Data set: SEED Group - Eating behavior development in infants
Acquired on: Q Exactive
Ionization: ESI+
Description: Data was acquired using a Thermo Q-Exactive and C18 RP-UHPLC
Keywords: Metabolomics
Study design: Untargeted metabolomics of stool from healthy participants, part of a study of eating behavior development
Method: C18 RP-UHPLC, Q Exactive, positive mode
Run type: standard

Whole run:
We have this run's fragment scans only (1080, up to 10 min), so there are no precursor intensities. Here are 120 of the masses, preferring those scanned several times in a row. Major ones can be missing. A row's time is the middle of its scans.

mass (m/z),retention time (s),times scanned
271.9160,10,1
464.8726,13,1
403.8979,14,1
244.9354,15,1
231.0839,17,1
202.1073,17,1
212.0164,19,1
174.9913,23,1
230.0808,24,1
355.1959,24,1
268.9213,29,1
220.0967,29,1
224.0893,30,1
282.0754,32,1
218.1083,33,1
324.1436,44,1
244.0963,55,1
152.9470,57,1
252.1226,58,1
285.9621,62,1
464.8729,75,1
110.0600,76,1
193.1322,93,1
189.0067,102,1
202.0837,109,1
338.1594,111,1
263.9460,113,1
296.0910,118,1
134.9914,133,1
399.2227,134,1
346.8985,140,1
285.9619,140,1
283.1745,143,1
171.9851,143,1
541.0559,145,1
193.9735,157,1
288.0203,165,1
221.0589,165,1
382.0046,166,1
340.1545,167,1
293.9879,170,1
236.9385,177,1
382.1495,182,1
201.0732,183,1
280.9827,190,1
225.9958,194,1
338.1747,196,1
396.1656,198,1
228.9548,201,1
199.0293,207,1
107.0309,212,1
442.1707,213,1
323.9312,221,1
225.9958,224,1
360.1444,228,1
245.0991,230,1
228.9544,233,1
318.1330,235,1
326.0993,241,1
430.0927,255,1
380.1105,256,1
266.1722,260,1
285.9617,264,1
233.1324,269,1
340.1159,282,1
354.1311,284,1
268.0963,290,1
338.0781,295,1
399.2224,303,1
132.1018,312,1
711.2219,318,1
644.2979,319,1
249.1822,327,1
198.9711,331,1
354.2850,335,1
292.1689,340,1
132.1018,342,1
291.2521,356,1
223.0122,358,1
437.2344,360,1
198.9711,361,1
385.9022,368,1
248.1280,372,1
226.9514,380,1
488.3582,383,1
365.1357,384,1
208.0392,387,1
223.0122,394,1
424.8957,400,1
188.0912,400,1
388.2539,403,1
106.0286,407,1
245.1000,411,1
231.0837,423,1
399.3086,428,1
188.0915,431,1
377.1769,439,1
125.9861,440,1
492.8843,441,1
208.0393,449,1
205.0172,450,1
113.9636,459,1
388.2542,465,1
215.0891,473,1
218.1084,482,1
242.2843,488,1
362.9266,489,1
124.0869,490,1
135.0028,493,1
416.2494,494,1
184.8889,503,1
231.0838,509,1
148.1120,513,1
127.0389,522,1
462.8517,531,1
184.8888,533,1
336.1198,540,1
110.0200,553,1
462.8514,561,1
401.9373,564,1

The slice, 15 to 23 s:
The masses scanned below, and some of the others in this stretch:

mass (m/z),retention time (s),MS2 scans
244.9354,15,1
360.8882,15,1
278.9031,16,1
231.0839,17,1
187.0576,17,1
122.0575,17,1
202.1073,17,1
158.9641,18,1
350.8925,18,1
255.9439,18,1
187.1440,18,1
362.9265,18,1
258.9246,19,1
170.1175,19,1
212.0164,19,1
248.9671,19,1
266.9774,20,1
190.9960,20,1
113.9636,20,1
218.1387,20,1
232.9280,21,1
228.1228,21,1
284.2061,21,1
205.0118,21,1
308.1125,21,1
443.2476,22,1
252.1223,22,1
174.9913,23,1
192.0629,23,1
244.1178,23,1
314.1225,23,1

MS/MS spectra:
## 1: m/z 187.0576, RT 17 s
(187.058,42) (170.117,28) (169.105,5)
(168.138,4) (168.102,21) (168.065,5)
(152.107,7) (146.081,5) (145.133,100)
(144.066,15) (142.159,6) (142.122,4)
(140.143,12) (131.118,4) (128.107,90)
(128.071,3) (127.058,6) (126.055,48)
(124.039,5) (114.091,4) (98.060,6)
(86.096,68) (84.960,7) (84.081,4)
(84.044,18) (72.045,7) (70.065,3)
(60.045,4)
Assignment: Small ions: 84.044 C4H6NO+. Formula: undetermined. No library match.

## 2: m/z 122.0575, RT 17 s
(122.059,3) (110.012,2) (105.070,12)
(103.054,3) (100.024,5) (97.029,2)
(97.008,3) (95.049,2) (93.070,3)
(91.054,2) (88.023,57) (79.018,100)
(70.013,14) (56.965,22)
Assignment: Composition C5H9NNaO+; not identified further. This ion alone may not settle the call. Some main peaks are unassigned, so the spectrum may be mixed.

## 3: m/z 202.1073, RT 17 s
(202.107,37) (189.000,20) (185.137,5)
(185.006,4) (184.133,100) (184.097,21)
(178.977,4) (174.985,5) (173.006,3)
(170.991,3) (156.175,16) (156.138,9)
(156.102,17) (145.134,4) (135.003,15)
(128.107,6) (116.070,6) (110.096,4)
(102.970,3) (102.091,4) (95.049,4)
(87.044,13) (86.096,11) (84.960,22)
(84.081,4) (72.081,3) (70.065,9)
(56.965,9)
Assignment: C9H16NO4+; most likely C9H15NO4 as [M+H]+. No structure assigned. Some main peaks are unassigned, so the spectrum may be mixed.

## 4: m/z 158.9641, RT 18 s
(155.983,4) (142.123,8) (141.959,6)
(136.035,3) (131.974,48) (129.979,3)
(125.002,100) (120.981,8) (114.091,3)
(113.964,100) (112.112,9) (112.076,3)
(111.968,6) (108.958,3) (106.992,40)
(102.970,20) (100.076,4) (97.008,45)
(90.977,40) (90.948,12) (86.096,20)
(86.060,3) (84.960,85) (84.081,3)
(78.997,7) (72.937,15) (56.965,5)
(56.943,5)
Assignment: Likely salt cluster ion.

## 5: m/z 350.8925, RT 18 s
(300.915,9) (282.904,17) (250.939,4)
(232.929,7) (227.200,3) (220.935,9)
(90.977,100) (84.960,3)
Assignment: Likely inorganic or metal-containing ion.

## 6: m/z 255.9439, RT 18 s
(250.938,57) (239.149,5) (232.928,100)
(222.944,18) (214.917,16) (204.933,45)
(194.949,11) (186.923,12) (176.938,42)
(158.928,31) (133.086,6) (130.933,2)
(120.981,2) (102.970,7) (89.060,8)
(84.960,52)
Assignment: Likely inorganic or metal-containing ion.

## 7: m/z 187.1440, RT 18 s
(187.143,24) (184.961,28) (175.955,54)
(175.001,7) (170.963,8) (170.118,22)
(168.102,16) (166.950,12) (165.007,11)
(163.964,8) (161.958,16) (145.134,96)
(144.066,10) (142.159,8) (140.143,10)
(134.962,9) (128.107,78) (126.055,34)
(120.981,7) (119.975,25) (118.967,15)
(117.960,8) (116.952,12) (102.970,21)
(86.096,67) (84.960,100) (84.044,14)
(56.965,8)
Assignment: Composition C9H19N2O2+; not identified further. A better scan would help confirm this. Some main peaks are unassigned, so the spectrum may be mixed.

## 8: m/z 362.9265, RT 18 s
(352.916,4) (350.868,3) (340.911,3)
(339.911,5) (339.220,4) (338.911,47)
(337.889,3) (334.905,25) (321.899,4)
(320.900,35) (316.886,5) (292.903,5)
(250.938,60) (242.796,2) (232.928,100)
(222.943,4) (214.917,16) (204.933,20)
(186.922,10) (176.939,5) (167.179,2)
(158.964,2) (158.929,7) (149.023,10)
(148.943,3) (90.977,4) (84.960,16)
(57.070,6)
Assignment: Likely salt cluster ion.

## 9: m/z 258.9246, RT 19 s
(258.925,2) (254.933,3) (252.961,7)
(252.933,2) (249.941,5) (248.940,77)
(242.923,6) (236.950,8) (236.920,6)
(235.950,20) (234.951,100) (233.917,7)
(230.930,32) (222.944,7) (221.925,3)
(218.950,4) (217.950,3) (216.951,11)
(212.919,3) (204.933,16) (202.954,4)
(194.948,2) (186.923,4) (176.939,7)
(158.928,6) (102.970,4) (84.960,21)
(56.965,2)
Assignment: Likely inorganic or metal-containing ion.

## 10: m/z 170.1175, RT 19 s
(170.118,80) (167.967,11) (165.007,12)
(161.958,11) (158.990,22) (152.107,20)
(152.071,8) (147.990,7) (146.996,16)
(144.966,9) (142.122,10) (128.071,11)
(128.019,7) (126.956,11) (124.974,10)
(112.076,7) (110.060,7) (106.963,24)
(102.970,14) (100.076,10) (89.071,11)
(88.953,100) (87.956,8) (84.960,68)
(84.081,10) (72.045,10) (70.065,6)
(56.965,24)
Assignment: Ion formula probably C9H16NO2+. Some main peaks are unassigned, so the spectrum may be mixed.

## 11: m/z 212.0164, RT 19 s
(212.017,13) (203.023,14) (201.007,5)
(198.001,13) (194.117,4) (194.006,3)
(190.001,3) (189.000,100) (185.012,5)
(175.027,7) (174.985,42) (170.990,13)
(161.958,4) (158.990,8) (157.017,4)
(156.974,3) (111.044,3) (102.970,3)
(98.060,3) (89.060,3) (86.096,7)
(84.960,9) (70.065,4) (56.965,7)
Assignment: Reads as calcium adduct ion (CaC6H10N3OS+).

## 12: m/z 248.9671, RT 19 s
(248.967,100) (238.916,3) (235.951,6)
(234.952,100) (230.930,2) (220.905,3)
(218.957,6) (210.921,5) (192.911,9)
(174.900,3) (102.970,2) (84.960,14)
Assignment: Likely inorganic or metal-containing ion.

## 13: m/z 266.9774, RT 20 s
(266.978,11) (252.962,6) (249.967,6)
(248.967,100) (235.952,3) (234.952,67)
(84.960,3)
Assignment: Likely inorganic or metal-containing ion.

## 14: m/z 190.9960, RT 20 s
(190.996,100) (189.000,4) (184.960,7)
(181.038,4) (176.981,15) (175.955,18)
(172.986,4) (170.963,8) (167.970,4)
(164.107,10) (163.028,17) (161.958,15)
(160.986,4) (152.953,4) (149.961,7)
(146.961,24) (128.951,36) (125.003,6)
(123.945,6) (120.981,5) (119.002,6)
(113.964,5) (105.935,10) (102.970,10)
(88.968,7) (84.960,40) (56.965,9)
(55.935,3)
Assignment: Likely inorganic or metal-containing ion.

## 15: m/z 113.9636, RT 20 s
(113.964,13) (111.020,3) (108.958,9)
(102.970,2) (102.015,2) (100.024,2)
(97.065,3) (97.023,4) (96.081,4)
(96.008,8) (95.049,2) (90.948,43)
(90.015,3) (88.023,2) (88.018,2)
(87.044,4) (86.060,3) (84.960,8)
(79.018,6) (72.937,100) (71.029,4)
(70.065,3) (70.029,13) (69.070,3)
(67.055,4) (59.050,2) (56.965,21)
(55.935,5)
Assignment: Reads as iron adduct ion (FeC2H4NO+).

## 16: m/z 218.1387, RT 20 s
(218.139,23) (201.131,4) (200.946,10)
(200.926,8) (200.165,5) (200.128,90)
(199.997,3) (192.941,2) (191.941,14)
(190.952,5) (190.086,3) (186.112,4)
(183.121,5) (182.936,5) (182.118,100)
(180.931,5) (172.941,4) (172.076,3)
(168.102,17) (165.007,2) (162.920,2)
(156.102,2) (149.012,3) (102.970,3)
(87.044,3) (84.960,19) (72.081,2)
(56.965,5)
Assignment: Ion formula probably C10H20NO4+.
Peak formulas, by exact mass:
218.139 precursor
200.128 C10H18NO3+ (H2O lost)
182.118 C10H16NO2+ (2 H2O lost)
168.102 C9H14NO2+

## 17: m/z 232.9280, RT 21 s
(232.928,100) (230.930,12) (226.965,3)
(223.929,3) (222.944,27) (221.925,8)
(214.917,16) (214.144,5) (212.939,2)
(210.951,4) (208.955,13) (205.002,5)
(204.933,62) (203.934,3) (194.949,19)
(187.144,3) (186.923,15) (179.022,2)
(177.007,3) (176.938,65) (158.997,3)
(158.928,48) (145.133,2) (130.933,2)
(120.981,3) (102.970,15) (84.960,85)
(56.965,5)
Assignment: Likely inorganic or metal-containing ion.

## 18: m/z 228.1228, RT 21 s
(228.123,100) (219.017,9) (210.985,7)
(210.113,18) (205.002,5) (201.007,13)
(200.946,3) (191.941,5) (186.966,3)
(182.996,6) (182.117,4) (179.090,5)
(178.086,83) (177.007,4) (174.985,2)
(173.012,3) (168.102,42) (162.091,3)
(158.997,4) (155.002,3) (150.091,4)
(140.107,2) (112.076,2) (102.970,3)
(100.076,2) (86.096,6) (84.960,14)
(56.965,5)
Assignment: C11H18NO4+; most likely C11H17NO4 as [M+H]+. No structure assigned.
Peak formulas, by exact mass:
228.123 precursor
210.113 C11H16NO3+ (H2O lost)
182.117 C10H16NO2+ (CH2O2 lost)
178.086 C10H12NO2+
168.102 C9H14NO2+ (C2H4O2 lost)
150.091 C9H12NO+ (C2H6O3 lost)
86.096 C5H12N+ (C6H6O4 lost)

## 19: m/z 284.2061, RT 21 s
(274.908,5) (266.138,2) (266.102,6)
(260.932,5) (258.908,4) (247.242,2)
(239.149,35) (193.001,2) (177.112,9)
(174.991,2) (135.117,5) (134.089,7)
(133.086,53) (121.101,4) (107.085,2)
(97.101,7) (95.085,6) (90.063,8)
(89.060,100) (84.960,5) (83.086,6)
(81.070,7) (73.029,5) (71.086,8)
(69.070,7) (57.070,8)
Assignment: C12H30NO6+; most likely C12H26O6 as [M+NH4]+. No structure assigned.
Peak formulas, by exact mass:
239.149 C10H23O6+ (C2H7N lost)
135.117 C10H15+
133.086 C6H13O3+
97.101 C7H13+
95.085 C7H11+
89.060 C4H9O2+
83.086 C6H11+
81.070 C6H9+
73.029 C3H5O2+
71.086 C5H11+
69.070 C5H9+
57.070 C4H9+

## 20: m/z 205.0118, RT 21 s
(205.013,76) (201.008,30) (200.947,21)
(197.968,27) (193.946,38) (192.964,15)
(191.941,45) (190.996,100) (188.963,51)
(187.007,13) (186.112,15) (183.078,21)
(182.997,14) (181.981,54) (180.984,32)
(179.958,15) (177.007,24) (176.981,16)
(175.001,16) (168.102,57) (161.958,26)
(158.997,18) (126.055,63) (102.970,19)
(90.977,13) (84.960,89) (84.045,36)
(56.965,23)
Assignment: Losses from the precursor: C2H4 to 176.981, CH2O to 175.001. Small ions: 126.055 C6H8NO2+. Formula: undetermined. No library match.

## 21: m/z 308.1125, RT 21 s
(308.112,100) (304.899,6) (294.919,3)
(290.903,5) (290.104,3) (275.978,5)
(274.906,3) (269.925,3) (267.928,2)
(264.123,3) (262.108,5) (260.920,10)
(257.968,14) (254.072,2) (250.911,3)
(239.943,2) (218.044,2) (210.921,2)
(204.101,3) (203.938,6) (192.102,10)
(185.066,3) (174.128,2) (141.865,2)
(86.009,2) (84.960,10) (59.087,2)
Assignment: Losses from the precursor: CO2 to 264.123, CH2O2 to 262.108. Small ions: 174.128 C12H16N+. Formula: undetermined. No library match.

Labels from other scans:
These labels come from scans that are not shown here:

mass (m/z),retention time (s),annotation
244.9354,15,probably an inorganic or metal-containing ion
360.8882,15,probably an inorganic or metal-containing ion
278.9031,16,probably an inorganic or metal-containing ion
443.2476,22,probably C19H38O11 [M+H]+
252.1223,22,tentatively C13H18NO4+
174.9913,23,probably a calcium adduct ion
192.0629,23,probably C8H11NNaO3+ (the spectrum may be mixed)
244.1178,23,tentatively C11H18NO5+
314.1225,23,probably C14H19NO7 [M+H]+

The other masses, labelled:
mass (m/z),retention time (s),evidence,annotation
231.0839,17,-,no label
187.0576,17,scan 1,no label
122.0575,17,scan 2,probably C5H9NNaO+ (the spectrum may be mixed)
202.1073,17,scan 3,probably C9H15NO4 [M+H]+ (the spectrum may be mixed)
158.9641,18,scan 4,probably a salt cluster ion
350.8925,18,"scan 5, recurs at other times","probably an inorganic or metal-containing ion (perhaps background, or a peak's tail)"
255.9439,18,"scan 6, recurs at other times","probably an inorganic or metal-containing ion (perhaps background, or a peak's tail)"
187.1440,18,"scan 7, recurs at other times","probably C9H19N2O2+ (the spectrum may be mixed) (perhaps background, or a peak's tail)"
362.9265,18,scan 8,probably a salt cluster ion
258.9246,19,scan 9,probably an inorganic or metal-containing ion
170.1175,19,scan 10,tentatively C9H16NO2+ (the spectrum may be mixed)
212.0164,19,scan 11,probably a calcium adduct ion
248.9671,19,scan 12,probably an inorganic or metal-containing ion
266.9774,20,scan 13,probably an inorganic or metal-containing ion
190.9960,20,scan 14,probably an inorganic or metal-containing ion
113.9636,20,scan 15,probably an iron adduct ion
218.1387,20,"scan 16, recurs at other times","tentatively C10H20NO4+ (perhaps background, or a peak's tail)"
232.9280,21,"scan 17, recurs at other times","probably an inorganic or metal-containing ion (perhaps background, or a peak's tail)"
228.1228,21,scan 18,probably C11H17NO4 [M+H]+
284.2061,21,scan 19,probably C12H26O6 [M+NH4]+
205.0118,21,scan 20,no label
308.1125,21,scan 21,no label